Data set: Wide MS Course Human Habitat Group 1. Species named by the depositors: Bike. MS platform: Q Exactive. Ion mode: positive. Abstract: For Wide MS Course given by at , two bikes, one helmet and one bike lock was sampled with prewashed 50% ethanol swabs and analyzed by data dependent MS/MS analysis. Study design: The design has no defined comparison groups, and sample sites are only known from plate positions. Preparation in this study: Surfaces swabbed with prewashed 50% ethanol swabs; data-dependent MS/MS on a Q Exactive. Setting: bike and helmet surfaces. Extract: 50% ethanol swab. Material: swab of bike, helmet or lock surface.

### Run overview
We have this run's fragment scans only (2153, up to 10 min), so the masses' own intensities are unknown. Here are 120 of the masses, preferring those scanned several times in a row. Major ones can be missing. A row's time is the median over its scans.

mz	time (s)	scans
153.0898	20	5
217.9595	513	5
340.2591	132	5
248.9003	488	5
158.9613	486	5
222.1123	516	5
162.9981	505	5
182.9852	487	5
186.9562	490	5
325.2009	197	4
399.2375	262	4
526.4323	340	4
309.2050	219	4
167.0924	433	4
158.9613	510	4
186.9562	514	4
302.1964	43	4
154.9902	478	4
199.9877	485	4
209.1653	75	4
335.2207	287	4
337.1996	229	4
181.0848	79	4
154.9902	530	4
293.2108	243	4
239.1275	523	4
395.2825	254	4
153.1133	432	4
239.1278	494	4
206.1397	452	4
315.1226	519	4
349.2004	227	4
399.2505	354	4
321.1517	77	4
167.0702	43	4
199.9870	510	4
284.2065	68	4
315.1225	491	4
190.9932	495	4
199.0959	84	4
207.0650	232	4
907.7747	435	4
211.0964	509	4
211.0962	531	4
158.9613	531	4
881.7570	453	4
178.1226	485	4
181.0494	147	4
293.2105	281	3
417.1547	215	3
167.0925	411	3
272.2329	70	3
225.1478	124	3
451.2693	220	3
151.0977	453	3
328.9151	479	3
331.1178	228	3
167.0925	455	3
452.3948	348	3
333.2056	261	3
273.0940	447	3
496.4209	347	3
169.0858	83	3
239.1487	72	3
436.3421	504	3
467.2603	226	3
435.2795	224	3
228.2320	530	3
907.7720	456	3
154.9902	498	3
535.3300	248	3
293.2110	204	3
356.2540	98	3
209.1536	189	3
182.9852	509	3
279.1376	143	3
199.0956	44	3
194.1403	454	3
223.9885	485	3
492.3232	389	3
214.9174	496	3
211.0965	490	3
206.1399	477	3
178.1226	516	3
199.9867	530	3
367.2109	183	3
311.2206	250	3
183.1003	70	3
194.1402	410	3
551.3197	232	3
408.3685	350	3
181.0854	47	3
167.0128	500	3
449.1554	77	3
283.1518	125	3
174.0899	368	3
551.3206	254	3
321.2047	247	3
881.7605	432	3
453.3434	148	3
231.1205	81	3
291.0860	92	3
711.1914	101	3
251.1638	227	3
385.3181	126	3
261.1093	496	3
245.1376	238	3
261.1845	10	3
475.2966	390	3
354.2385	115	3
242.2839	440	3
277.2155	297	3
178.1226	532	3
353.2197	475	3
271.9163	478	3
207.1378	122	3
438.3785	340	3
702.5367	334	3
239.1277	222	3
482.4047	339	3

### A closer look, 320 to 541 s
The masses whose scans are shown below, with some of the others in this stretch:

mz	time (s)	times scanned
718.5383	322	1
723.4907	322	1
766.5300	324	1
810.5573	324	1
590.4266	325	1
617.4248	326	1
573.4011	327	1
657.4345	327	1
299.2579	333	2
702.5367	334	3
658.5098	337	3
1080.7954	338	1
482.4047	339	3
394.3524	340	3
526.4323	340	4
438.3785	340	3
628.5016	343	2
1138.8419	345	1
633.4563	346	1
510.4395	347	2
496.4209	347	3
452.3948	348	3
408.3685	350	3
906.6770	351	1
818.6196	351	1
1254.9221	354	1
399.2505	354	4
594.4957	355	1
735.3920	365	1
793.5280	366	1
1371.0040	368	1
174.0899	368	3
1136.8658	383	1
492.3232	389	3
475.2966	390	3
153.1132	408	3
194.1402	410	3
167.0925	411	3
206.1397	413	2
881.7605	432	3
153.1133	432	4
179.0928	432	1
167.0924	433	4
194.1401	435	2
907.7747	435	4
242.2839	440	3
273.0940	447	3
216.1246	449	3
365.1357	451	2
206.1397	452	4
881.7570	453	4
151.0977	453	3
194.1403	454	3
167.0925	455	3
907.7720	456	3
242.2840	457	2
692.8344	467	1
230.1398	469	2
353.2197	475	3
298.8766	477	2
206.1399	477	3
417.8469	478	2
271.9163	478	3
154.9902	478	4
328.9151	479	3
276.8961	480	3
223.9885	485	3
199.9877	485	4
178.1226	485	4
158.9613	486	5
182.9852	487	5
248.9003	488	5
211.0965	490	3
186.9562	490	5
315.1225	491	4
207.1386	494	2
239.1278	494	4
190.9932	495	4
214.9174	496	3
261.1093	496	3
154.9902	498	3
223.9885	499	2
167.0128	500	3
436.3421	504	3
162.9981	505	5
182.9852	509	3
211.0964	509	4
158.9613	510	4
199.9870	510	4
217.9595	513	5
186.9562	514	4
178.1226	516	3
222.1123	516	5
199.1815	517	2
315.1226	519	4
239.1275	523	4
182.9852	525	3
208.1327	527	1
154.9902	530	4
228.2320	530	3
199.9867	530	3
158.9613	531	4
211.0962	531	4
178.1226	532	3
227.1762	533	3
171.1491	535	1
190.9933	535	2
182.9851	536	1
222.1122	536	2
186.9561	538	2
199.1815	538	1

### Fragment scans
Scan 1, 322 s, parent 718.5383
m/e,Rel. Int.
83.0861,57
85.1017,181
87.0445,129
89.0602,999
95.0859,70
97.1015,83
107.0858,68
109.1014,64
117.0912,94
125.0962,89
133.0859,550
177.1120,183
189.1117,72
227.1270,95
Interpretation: Ranked ion formulas (unconfirmed): C39H77NO8P+ 0.78. If right, neutral C39H76NO8P, [M+H]+. Under C39H77NO8P+: assigned ions: 227.1270 C12H19O4+, 189.1117 C9H17O4+, 117.0912 C6H13O2+, 109.1014 C8H13+, 107.0858 C8H11+, 97.1015 C7H13+, 95.0859 C7H11+, 87.0445 C4H7O2+, 85.1017 C6H13+, 83.0861 C6H11+.

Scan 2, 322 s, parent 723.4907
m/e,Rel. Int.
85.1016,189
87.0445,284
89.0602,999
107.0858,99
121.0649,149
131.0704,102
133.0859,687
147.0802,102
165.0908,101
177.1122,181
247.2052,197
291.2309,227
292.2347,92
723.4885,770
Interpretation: Ranked ion formulas (unconfirmed): C36H72N2O10P+ 0.16. Low-mass fragments fit 133.0859 C6H13O3+, 131.0704 C6H11O3+, 121.0649 C8H9O+, 107.0858 C8H11+, 89.0602 C4H9O2+, 87.0445 C4H7O2+, 85.1016 C6H13+. Possible markers: 133.0859 (polyethylene glycol unit), 89.0602 (polyethylene glycol unit).

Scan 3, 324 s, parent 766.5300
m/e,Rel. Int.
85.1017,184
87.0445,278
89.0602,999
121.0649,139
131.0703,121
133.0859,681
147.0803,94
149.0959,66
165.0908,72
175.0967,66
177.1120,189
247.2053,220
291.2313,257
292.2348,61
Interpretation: [M+NH4]+ of C39H72O13; a weak lead is CCCCCCCCCc1ccc(OCCOCCOCCOCCOCCOCCOCCOCCOCCOCCOCCOCCO)cc1 or something close to it.
Peak assignments: 85.1017 C6H13+ | 87.0445 C4H7O2+ | 89.0602 C4H9O2+ | 121.0649 C8H9O+ | 131.0703 C6H11O3+ | 133.0859 C6H13O3+ | 147.0803 C10H11O+ | 149.0959 C10H13O+ | 165.0908 C10H13O2+ | 175.0967 C8H15O4+ | 177.1120 C8H17O4+ | 247.2053 C17H27O+ | 291.2313 C19H31O2+
Chance of each structure for C39H72O13 [M+NH4]+: 33% CCCCCCCCCc1ccc(OCCOCCOCCOCCOCCOCCOCCOCCOCCOCCOCCOCCO)cc1 | 4% CCCCCCC(C)(C)c1ccc(OCCOCCOCCOCCOCCOCCOCCOCCOCCOCCOCCOCCO)cc1 | 63% none of these

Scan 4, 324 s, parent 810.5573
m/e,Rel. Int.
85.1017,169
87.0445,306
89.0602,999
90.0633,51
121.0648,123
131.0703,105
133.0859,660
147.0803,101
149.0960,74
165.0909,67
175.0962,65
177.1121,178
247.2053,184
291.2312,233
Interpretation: [M+NH4]+ of C41H76O14; a weak lead is CCCCCCCCCc1ccc(OCCOCCOCCOCCOCCOCCOCCOCCOCCOCCOCCOCCOCCO)cc1 or something close to it. Class: Phenol ethers.
Peak assignments: 85.1017 C6H13+ | 87.0445 C4H7O2+ | 89.0602 C4H9O2+ | 121.0648 C8H9O+ | 131.0703 C6H11O3+ | 133.0859 C6H13O3+ | 147.0803 C10H11O+ | 149.0960 C10H13O+ | 165.0909 C10H13O2+ | 175.0962 C8H15O4+ | 177.1121 C8H17O4+ | 247.2053 C17H27O+ | 291.2312 C19H31O2+
Chance of each structure for C41H76O14 [M+NH4]+: 23% CCCCCCCCCc1ccc(OCCOCCOCCOCCOCCOCCOCCOCCOCCOCCOCCOCCOCCO)cc1 | 5% CCCCCCC(C)(C)c1ccc(OCCOCCOCCOCCOCCOCCOCCOCCOCCOCCOCCOCCOCCO)cc1 | 5% CCC(C)CCC(CC)c1ccc(OCCOCCOCCOCCOCCOCCOCCOCCOCCOCCOCCOCCOCCO)cc1 | 3% CCCCCC(C)(CC)c1ccc(OCCOCCOCCOCCOCCOCCOCCOCCOCCOCCOCCOCCOCCO)cc1 | 64% none of these

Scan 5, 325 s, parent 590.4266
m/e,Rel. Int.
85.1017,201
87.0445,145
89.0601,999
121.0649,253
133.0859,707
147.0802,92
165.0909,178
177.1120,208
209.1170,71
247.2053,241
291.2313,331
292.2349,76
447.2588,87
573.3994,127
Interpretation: [M+NH4]+ of C31H56O9; a weak lead is CCCCCCCCCc1ccc(OCCOCCOCCOCCOCCOCCOCCOCCO)cc1 or something close to it. Class: Phenol ethers.
Peak assignments: 85.1017 C6H13+ | 87.0445 C4H7O2+ | 121.0649 C8H9O+ | 147.0802 C10H11O+ | 165.0909 C10H13O2+ | 209.1170 C12H17O3+ | 247.2053 C17H27O+ | 291.2313 C19H31O2+ | 447.2588 C22H39O9+ | 573.3994 C31H57O9+
Chance of each structure for C31H56O9 [M+NH4]+: 30% CCCCCCCCCc1ccc(OCCOCCOCCOCCOCCOCCOCCOCCO)cc1 | 20% CCCCCCC(C)(C)c1ccc(OCCOCCOCCOCCOCCOCCOCCOCCO)cc1 | 50% none of these

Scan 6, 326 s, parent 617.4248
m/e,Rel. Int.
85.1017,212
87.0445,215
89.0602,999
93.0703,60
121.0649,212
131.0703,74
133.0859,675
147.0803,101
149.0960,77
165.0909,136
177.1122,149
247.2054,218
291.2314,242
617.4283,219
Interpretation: [M+H]+ of C33H60O10, probably Nonoxynol-9, CCCCCCCCCc1ccc(OCCOCCOCCOCCOCCOCCOCCOCCOCCO)cc1. Class: Phenol ethers.
Peak assignments: 85.1017 C6H13+ (*CCCCCC) | 87.0445 C4H7O2+ | 89.0602 C4H9O2+ (*CCOCCO) | 93.0703 C7H9+ | 121.0649 C8H9O+ | 131.0703 C6H11O3+ | 133.0859 C6H13O3+ (*CCOCCOCCO) | 147.0803 C10H11O+ | 149.0960 C10H13O+ | 165.0909 C10H13O2+ | 177.1122 C8H17O4+ (*CCOCCOCCOCCO) | 247.2054 C17H27O+ (*CCOc1ccc(CCCCCCCCC)cc1) | 291.2314 C19H31O2+ (*CCOCCOc1ccc(CCCCCCCCC)cc1) | 617.4283 C33H61O10+ precursor
Chance of each structure for C33H60O10 [M+H]+: 72% Nonoxynol-9, CCCCCCCCCc1ccc(OCCOCCOCCOCCOCCOCCOCCOCCOCCO)cc1 | 4% CCC(C)CC(C)(CC)c1ccc(OCCOCCOCCOCCOCCOCCOCCOCCOCCO)cc1 | 24% none of these

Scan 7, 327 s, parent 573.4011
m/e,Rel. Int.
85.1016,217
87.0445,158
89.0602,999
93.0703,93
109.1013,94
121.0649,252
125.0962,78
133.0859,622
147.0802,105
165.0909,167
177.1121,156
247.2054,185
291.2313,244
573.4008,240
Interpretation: Appears at about the same time as scan 5, and the two masses fit one molecule, C31H56O9, as [M+NH4]+ there and [M+H]+ here. That would make the ion C31H57O9+.
Peak assignments: 85.1016 C6H13+ | 87.0445 C4H7O2+ | 93.0703 C7H9+ | 109.1013 C8H13+ | 121.0649 C8H9O+ | 147.0802 C10H11O+ | 165.0909 C10H13O2+ | 247.2054 C17H27O+ | 291.2313 C19H31O2+ | 573.4008 C31H57O9+ precursor

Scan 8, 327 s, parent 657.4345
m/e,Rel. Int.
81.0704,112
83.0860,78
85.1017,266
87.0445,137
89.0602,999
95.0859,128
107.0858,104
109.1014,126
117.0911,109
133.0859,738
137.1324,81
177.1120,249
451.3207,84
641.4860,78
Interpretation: Ranked ion formulas (unconfirmed): C39H61O8+ 0.87. If right, neutral C39H60O8, [M+H]+. Under C39H61O8+: fragment formulas: 451.3207 C30H43O3+, 137.1324 C10H17+, 117.0911 C6H13O2+, 109.1014 C8H13+, 107.0858 C8H11+, 95.0859 C7H11+, 87.0445 C4H7O2+, 85.1017 C6H13+, 83.0860 C6H11+, 81.0704 C6H9+.

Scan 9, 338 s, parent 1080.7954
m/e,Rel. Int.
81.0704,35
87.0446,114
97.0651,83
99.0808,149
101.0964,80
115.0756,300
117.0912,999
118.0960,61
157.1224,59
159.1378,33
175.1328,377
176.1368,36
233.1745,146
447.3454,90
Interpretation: [M+NH4]+ of C54H110O19; best candidate, uncertain: CC(O)COC(C)COC(C)COC(C)COC(C)COC(C)COC(C)COC(C)COC(C)COC(C)COC(C)COC(C)COC(C)COC(C)COC(C)COC(C)COC(C)COC(C)CO. Class: Organooxygen compounds.
Peak assignments: 87.0446 C4H7O2+ | 97.0651 C6H9O+ | 99.0808 C6H11O+ | 101.0964 C6H13O+ | 115.0756 C6H11O2+ | 117.0912 C6H13O2+ | 157.1224 C9H17O2+ | 175.1328 C9H19O3+ | 233.1745 C12H25O4+ | 447.3454 C28H47O4+
Chance of each structure for C54H110O19 [M+NH4]+: 64% CC(O)COC(C)COC(C)COC(C)COC(C)COC(C)COC(C)COC(C)COC(C)COC(C)COC(C)COC(C)COC(C)COC(C)COC(C)COC(C)COC(C)COC(C)CO | 36% none of these

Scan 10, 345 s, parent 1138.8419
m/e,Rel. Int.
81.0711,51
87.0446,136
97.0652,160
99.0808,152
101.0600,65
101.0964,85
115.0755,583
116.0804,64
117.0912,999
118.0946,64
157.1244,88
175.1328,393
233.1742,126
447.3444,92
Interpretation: [M+NH4]+ of C57H116O20; best candidate, uncertain: CC(O)COC(C)COC(C)COC(C)COC(C)COC(C)COC(C)COC(C)COC(C)COC(C)COC(C)COC(C)COC(C)COC(C)COC(C)COC(C)COC(C)COC(C)COC(C)CO.
Peak assignments: 87.0446 C4H7O2+ | 97.0652 C6H9O+ | 99.0808 C6H11O+ | 101.0600 C5H9O2+ | 101.0964 C6H13O+ | 115.0755 C6H11O2+ | 117.0912 C6H13O2+ | 175.1328 C9H19O3+ | 233.1742 C12H25O4+
Chance of each structure for C57H116O20 [M+NH4]+: 62% CC(O)COC(C)COC(C)COC(C)COC(C)COC(C)COC(C)COC(C)COC(C)COC(C)COC(C)COC(C)COC(C)COC(C)COC(C)COC(C)COC(C)COC(C)COC(C)CO | 38% none of these

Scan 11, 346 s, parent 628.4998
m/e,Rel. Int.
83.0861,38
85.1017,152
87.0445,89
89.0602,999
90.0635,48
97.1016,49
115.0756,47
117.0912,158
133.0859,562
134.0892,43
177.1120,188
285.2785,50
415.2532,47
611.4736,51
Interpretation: [M+NH4]+ of C32H66O10; a weak lead is CCCCCCCCCCCCCCOCCOCCOCCOCCOCCOCCOCCOCCOCCO or something close to it. Class: Organooxygen compounds.
Peak assignments: 85.1017 C6H13+ | 87.0445 C4H7O2+ | 89.0602 C4H9O2+ | 97.1016 C7H13+ | 115.0756 C6H11O2+ | 117.0912 C6H13O2+ | 133.0859 C6H13O3+ | 177.1120 C8H17O4+ | 285.2785 C18H37O2+ | 415.2532 C18H39O10+ | 611.4736 C32H67O10+

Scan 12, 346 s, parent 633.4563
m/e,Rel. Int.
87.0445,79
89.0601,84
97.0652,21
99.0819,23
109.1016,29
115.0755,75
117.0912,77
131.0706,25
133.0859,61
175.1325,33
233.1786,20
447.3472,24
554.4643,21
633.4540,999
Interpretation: Appears at about the same time as scan 11, and the two masses fit one molecule, C32H66O10, as [M+NH4]+ there and [M+Na]+ here. That would make the ion C32H66NaO10+.
Peak assignments: 87.0445 C4H7O2+ | 89.0601 C4H9O2+ | 97.0652 C6H9O+ | 109.1016 C8H13+ | 115.0755 C6H11O2+ | 117.0912 C6H13O2+ | 131.0706 C6H11O3+ | 133.0859 C6H13O3+ | 175.1325 C9H19O3+ | 633.4540 C32H66NaO10+ precursor

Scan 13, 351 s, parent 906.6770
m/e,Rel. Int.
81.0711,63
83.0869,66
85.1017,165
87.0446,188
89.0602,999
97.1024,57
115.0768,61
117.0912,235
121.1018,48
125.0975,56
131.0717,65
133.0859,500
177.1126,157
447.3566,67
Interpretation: Low-mass fragments fit 133.0859 C6H13O3+, 117.0912 C6H13O2+, 89.0602 C4H9O2+, 87.0446 C4H7O2+, 85.1017 C6H13+. Possible markers: 133.0859 (polyethylene glycol unit), 89.0602 (polyethylene glycol unit).

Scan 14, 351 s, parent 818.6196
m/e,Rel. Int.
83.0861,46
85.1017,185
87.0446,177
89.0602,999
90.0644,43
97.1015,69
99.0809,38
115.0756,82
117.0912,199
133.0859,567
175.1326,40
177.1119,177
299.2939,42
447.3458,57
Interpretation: Ion C41H88NO14+, likely [M+NH4]+ of C41H84O14; structure open.
Peak assignments: 83.0861 C6H11+ | 85.1017 C6H13+ | 87.0446 C4H7O2+ | 89.0602 C4H9O2+ | 97.1015 C7H13+ | 115.0756 C6H11O2+ | 117.0912 C6H13O2+ | 133.0859 C6H13O3+ | 177.1119 C8H17O4+ | 299.2939 C19H39O2+ | 447.3458 C28H47O4+
Chance of each structure for C41H84O14 [M+NH4]+: 50% CCCCCCCCCCCCCCCOCCOCCOCCOCCOCCOCCOCCOCCOCCOCCOCCOCCOCCO | 50% none of these

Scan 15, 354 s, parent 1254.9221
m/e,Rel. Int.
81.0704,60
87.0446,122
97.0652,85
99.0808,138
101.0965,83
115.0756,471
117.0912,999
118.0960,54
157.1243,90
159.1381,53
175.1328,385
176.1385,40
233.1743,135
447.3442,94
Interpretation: [M+NH4]+ of C63H128O22, probably CC(O)COC(C)COC(C)COC(C)COC(C)COC(C)COC(C)COC(C)COC(C)COC(C)COC(C)COC(C)COC(C)COC(C)COC(C)COC(C)COC(C)COC(C)COC(C)COC(C)COC(C)CO.
Peak assignments: 81.0704 C6H9+ | 87.0446 C4H7O2+ | 97.0652 C6H9O+ | 99.0808 C6H11O+ | 101.0965 C6H13O+ | 115.0756 C6H11O2+ | 117.0912 C6H13O2+ | 159.1381 C9H19O2+ | 175.1328 C9H19O3+ | 233.1743 C12H25O4+
Chance of each structure for C63H128O22 [M+NH4]+: 76% CC(O)COC(C)COC(C)COC(C)COC(C)COC(C)COC(C)COC(C)COC(C)COC(C)COC(C)COC(C)COC(C)COC(C)COC(C)COC(C)COC(C)COC(C)COC(C)COC(C)COC(C)CO | 24% none of these

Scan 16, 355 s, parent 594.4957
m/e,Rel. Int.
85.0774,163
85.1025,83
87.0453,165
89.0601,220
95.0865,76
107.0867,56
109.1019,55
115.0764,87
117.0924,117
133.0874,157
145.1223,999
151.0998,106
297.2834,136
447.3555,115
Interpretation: Low-mass fragments fit 145.1223 C8H17O2+, 109.1019 C8H13+, 89.0601 C4H9O2+. Possible markers: 89.0601 (polyethylene glycol unit).

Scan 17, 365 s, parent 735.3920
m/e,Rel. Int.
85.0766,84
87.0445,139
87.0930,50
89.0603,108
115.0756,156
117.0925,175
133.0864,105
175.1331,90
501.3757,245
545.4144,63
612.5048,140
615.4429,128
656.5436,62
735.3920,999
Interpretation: Low-mass fragments fit 133.0864 C6H13O3+, 115.0756 C6H11O2+, 89.0603 C4H9O2+, 87.0445 C4H7O2+, 85.0766 C4H9N2+. Possible markers: 133.0864 (polyethylene glycol unit), 89.0603 (polyethylene glycol unit).

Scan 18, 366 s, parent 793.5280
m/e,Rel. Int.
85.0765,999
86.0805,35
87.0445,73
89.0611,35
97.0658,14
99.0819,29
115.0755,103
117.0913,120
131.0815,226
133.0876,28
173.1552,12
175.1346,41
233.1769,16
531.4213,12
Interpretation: Low-mass fragments fit 131.0815 C5H11N2O2+, 117.0913 C6H13O2+, 115.0755 C6H11O2+, 87.0445 C4H7O2+, 85.0765 C4H9N2+.

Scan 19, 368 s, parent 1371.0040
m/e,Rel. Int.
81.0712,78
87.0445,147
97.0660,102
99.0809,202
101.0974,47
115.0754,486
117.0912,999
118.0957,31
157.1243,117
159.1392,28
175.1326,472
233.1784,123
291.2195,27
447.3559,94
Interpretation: [M+NH4]+ of C69H140O24, probably CC(O)COC(C)COC(C)COC(C)COC(C)COC(C)COC(C)COC(C)COC(C)COC(C)COC(C)COC(C)COC(C)COC(C)COC(C)COC(C)COC(C)COC(C)COC(C)COC(C)COC(C)COC(C)COC(C)CO.
Peak assignments: 87.0445 C4H7O2+ | 99.0809 C6H11O+ | 115.0754 C6H11O2+ | 117.0912 C6H13O2+ | 175.1326 C9H19O3+ | 233.1784 C15H23NO+•
Chance of each structure for C69H140O24 [M+NH4]+: 72% CC(O)COC(C)COC(C)COC(C)COC(C)COC(C)COC(C)COC(C)COC(C)COC(C)COC(C)COC(C)COC(C)COC(C)COC(C)COC(C)COC(C)COC(C)COC(C)COC(C)COC(C)COC(C)COC(C)CO | 28% none of these

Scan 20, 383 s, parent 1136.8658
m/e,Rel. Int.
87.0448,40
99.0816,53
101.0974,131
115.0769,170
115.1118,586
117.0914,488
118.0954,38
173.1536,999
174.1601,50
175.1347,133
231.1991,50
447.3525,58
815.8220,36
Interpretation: Low-mass fragments fit 173.1536 C10H21O2+, 117.0914 C6H13O2+, 115.1118 C7H15O+.

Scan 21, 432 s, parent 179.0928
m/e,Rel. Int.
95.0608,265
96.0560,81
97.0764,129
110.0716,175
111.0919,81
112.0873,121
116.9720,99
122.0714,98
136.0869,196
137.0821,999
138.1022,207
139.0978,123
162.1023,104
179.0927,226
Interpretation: Ion C8H11N4O+, likely [M+H]+ of C8H10N4O; structure open.
Peak assignments: 95.0608 C5H7N2+ | 96.0560 C4H6N3+ | 97.0764 C5H9N2+ | 110.0716 C5H8N3+ | 111.0919 C6H11N2+ | 112.0873 C5H10N3+ | 122.0714 C6H8N3+ | 136.0869 C7H10N3+ | 137.0821 C6H9N4+ | 179.0927 C8H11N4O+ precursor

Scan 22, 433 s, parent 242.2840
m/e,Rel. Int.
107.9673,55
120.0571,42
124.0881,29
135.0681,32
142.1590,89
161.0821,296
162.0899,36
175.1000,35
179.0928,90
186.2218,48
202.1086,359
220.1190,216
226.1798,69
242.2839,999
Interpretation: Ion formula probably C16H36N+.

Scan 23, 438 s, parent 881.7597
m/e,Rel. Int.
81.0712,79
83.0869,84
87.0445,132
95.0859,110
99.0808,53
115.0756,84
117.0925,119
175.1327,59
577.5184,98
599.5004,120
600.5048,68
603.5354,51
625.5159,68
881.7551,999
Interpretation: Ion C55H102NaO6+, likely [M+Na]+ of C55H102O6; structure open. Class: Glycerolipids. This scan alone may not settle the call.
Peak assignments: 87.0445 C4H7O2+ | 95.0859 C7H11+ | 99.0808 C6H11O+ | 115.0756 C6H11O2+ | 175.1327 C9H19O3+ | 599.5004 C37H68NaO4+ | 625.5159 C39H70NaO4+ | 881.7551 C55H102NaO6+ precursor

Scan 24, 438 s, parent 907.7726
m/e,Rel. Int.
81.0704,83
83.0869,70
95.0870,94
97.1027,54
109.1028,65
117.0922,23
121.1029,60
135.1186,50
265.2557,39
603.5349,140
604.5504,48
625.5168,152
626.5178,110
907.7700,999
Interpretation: Low-mass fragments fit 81.0704 C6H9+.

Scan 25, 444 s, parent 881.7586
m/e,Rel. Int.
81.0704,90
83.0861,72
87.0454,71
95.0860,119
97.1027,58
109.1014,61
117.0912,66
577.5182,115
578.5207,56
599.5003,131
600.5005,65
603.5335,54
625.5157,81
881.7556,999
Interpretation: Ion C55H102NaO6+, likely [M+Na]+ of C55H102O6; structure open. Class: Glycerolipids. This scan alone may not settle the call.
Peak assignments: 81.0704 C6H9+ | 83.0861 C6H11+ | 95.0860 C7H11+ | 109.1014 C8H13+ | 117.0912 C6H13O2+ | 599.5003 C37H68NaO4+ | 625.5157 C39H70NaO4+ | 881.7556 C55H102NaO6+ precursor

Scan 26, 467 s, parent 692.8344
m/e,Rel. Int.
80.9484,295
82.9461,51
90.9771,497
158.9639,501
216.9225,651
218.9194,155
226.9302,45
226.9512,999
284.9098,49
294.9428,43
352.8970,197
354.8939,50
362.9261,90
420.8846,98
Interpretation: Likely inorganic or metal-containing ion.

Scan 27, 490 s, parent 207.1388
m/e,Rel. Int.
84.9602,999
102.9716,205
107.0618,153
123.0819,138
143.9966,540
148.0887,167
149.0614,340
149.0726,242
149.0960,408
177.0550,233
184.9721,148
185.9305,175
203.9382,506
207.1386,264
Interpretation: Low-mass fragments fit 149.0960 C10H13O+.

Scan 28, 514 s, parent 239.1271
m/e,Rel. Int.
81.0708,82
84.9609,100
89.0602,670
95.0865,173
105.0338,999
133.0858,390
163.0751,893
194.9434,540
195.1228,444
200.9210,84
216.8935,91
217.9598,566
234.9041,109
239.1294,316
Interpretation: Ranked ion formulas (unconfirmed): C13H19O4+ 0.83. If right, neutral C13H18O4, [M+H]+. Under C13H19O4+: peaks explained: 163.0751 C10H11O2+, 133.0858 C6H13O3+, 105.0338 C7H5O+, 95.0865 C7H11+, 89.0602 C4H9O2+, 81.0708 C6H9+.

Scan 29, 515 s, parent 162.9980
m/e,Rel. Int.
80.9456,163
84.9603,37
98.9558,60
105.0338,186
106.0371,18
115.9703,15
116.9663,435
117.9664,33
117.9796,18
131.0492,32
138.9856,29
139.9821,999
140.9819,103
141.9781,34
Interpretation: Likely inorganic or metal-containing ion.

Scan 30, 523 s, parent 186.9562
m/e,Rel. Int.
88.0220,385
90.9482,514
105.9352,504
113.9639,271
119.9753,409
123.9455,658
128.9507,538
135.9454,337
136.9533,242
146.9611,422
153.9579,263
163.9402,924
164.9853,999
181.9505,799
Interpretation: Likely inorganic or metal-containing ion.

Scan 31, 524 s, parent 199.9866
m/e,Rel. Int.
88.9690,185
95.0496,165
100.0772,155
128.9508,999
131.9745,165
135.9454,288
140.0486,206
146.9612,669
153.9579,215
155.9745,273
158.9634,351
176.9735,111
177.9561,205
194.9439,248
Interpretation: Likely inorganic or metal-containing ion.

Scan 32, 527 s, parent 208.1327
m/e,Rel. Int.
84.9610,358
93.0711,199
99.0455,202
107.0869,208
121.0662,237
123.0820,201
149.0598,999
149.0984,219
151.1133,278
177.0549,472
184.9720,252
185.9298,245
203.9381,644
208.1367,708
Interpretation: Losses from the precursor: C3H9N to 149.0598.

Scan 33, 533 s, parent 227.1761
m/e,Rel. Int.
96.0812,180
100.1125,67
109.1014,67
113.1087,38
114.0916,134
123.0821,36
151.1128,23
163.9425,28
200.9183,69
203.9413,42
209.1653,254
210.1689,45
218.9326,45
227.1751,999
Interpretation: Ion formula probably C12H23N2O2+. This scan alone may not settle the call.
Peak assignments: 96.0812 C6H10N+ | 100.1125 C6H14N+ | 109.1014 C8H13+ | 114.0916 C6H12NO+ | 151.1128 C10H15O+ | 209.1653 C12H21N2O+ | 227.1751 C12H23N2O2+ precursor

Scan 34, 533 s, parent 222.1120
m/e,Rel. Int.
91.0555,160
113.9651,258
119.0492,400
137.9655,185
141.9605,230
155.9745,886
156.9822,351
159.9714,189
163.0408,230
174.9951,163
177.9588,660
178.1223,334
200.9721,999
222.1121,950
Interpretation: The ion is C12H16NO3+. This scan alone may not settle the call. Much of the strong signal is not assigned to this ion.

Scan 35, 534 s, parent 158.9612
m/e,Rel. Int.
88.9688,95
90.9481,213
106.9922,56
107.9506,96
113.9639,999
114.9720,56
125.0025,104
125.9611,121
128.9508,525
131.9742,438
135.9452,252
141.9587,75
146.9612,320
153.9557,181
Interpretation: Likely inorganic or metal-containing ion.

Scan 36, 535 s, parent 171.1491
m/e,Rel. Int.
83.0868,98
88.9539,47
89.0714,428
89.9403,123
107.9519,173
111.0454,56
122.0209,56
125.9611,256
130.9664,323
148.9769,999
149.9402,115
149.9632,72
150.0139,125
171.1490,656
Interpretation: Ion formula probably C9H19N2O+. This spectrum alone may not be enough to confirm it. Much of the strong signal is not assigned to this ion.

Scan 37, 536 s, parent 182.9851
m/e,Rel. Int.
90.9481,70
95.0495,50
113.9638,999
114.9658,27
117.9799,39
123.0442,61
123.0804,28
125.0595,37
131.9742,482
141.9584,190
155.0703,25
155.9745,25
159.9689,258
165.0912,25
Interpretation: Likely inorganic or metal-containing ion.

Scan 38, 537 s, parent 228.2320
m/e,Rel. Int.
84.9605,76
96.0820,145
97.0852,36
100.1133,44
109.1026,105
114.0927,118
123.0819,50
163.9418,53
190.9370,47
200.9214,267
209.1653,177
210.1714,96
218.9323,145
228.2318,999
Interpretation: Likely inorganic or metal-containing ion. This scan alone may not settle the call.

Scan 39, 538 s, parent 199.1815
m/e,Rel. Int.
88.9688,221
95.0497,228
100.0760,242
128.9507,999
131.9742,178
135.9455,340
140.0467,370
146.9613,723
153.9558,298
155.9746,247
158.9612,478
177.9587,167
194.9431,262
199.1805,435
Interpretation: Low-mass fragments fit 100.0760 C5H10NO+.

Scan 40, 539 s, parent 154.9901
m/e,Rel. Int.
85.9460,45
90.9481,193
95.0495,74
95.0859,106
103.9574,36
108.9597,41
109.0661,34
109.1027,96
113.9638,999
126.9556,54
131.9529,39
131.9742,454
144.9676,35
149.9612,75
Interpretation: Likely iron adduct ion: FeC4H7N2O+.

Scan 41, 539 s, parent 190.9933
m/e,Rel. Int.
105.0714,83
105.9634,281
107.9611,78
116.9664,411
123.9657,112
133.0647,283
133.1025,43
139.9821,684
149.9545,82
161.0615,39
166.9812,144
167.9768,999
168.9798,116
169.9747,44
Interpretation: Likely inorganic or metal-containing ion.

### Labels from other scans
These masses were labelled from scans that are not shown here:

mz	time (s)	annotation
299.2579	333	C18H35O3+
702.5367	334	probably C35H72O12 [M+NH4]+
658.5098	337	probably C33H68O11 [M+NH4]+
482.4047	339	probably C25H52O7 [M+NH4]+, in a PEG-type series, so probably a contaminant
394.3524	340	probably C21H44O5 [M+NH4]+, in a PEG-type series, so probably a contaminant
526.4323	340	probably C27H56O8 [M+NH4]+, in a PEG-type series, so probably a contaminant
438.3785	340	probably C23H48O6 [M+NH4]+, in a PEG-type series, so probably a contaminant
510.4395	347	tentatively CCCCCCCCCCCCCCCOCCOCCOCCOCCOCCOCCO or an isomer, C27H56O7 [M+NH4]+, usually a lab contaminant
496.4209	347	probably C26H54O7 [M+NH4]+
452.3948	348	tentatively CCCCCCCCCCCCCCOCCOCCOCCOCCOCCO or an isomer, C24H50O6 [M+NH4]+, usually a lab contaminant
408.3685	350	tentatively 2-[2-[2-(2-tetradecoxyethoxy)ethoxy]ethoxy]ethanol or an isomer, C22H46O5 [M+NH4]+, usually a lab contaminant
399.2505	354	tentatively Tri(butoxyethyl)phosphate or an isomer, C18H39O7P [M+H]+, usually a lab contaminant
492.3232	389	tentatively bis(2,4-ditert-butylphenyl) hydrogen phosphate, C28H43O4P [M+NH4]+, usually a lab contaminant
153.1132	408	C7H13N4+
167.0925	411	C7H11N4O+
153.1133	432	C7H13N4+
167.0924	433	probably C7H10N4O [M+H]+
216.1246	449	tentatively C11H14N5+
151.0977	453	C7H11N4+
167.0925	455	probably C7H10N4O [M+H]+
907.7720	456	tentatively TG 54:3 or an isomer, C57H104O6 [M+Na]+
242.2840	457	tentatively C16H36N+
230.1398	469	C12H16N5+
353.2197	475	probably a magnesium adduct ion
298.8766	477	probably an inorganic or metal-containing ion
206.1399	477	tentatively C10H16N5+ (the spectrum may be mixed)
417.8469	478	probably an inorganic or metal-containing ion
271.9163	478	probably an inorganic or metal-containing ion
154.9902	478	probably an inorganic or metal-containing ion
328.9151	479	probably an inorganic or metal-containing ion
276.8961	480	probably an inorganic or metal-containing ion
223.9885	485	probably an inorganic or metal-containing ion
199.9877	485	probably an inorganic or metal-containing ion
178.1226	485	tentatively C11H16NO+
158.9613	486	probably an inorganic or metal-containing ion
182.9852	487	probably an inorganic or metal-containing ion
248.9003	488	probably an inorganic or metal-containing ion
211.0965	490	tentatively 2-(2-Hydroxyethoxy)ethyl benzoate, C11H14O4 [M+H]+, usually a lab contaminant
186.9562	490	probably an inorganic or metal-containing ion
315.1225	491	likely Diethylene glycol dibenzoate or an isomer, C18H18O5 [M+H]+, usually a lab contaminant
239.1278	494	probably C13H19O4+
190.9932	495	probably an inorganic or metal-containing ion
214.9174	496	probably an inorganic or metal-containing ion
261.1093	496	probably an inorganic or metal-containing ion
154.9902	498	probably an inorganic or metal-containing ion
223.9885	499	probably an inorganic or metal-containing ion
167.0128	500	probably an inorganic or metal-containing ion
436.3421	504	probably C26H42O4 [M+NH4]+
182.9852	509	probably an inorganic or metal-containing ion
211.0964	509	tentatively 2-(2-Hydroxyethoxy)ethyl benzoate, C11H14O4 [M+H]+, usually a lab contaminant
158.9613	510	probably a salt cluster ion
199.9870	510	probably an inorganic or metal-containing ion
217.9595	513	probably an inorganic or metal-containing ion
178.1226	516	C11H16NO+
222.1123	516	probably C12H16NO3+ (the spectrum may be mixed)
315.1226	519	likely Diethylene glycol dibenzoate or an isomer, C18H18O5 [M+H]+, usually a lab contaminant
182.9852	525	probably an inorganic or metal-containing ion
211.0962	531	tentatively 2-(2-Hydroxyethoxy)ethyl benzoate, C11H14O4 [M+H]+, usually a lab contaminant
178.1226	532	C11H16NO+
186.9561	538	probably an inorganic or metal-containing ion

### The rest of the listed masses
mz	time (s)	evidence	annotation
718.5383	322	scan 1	not assigned
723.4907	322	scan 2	not assigned
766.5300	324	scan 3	tentatively CCCCCCCCCc1ccc(OCCOCCOCCOCCOCCOCCOCCOCCOCCOCCOCCOCCO)cc1 or an isomer, C39H72O13 [M+NH4]+, usually a lab contaminant
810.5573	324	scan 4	tentatively CCCCCCCCCc1ccc(OCCOCCOCCOCCOCCOCCOCCOCCOCCOCCOCCOCCOCCO)cc1 or an isomer, C41H76O14 [M+NH4]+, usually a lab contaminant
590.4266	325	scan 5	tentatively CCCCCCCCCc1ccc(OCCOCCOCCOCCOCCOCCOCCOCCO)cc1 or an isomer, C31H56O9 [M+NH4]+, usually a lab contaminant
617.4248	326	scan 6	likely Nonoxynol-9, C33H60O10 [M+H]+, usually a lab contaminant
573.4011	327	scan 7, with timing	probably [M+H]+ of the molecule that gives 590.4266 (tentatively CCCCCCCCCc1ccc(OCCOCCOCCOCCOCCOCCOCCOCCO)cc1 or an isomer), usually a lab contaminant
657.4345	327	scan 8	not assigned
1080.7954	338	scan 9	tentatively CC(O)COC(C)COC(C)COC(C)COC(C)COC(C)COC(C)COC(C)COC(C)COC(C)COC(C)COC(C)COC(C)COC(C)COC(C)COC(C)COC(C)COC(C)CO, C54H110O19 [M+NH4]+, usually a lab contaminant
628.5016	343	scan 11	tentatively CCCCCCCCCCCCCCOCCOCCOCCOCCOCCOCCOCCOCCOCCO or an isomer, C32H66O10 [M+NH4]+, usually a lab contaminant
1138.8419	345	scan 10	tentatively CC(O)COC(C)COC(C)COC(C)COC(C)COC(C)COC(C)COC(C)COC(C)COC(C)COC(C)COC(C)COC(C)COC(C)COC(C)COC(C)COC(C)COC(C)COC(C)CO, C57H116O20 [M+NH4]+, usually a lab contaminant
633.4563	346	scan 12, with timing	probably [M+Na]+ of the molecule that gives 628.5016 (tentatively CCCCCCCCCCCCCCOCCOCCOCCOCCOCCOCCOCCOCCOCCO or an isomer), usually a lab contaminant
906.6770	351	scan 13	not assigned
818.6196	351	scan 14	probably C41H84O14 [M+NH4]+
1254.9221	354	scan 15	likely CC(O)COC(C)COC(C)COC(C)COC(C)COC(C)COC(C)COC(C)COC(C)COC(C)COC(C)COC(C)COC(C)COC(C)COC(C)COC(C)COC(C)COC(C)COC(C)COC(C)COC(C)CO, C63H128O22 [M+NH4]+, usually a lab contaminant
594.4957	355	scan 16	not assigned
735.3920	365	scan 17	not assigned
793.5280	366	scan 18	not assigned
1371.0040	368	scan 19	likely CC(O)COC(C)COC(C)COC(C)COC(C)COC(C)COC(C)COC(C)COC(C)COC(C)COC(C)COC(C)COC(C)COC(C)COC(C)COC(C)COC(C)COC(C)COC(C)COC(C)COC(C)COC(C)COC(C)CO, C69H140O24 [M+NH4]+, usually a lab contaminant
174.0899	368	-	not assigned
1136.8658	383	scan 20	not assigned
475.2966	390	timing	probably [M+H]+ of the molecule that gives 492.3232 (C28H43O4P), usually a lab contaminant
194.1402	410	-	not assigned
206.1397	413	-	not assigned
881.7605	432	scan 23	probably C55H102O6 [M+Na]+
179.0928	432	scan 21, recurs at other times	probably C8H10N4O [M+H]+ (perhaps background, or a peak's tail)
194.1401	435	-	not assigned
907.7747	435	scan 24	not assigned
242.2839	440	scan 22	tentatively C16H36N+
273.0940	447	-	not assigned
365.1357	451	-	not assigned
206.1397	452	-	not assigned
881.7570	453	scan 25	probably C55H102O6 [M+Na]+
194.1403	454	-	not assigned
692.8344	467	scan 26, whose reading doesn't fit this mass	not assigned
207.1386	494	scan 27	not assigned
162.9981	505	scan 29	probably an inorganic or metal-containing ion
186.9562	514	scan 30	probably an inorganic or metal-containing ion
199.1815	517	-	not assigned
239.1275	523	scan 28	not assigned
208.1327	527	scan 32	not assigned
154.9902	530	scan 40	probably an iron adduct ion
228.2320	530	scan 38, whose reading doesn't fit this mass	not assigned
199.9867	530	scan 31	probably an inorganic or metal-containing ion
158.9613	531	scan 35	probably an inorganic or metal-containing ion
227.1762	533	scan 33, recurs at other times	tentatively C12H23N2O2+ (perhaps background, or a peak's tail)
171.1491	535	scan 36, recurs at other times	tentatively C9H19N2O+ (the spectrum may be mixed) (perhaps background, or a peak's tail)
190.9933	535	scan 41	probably an inorganic or metal-containing ion
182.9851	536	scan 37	probably an inorganic or metal-containing ion
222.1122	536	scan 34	probably C12H16NO3+ (the spectrum may be mixed)
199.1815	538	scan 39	not assigned

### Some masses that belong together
- At 325 s, 2 masses probably come from one molecule, tentatively CCCCCCCCCc1ccc(OCCOCCOCCOCCOCCOCCOCCOCCO)cc1 or an isomer (C31H56O9), usually a lab contaminant: 590.4266 [M+NH4]+ and 573.4011 [M+H]+.
- At 343 s, 2 masses probably come from one molecule, tentatively CCCCCCCCCCCCCCOCCOCCOCCOCCOCCOCCOCCOCCOCCO or an isomer (C32H66O10), usually a lab contaminant: 628.5016 [M+NH4]+ and 633.4563 [M+Na]+.
- At 389 s, 2 masses probably come from one molecule, tentatively bis(2,4-ditert-butylphenyl) hydrogen phosphate (C28H43O4P), usually a lab contaminant: 492.3232 [M+NH4]+ and 475.2966 [M+H]+.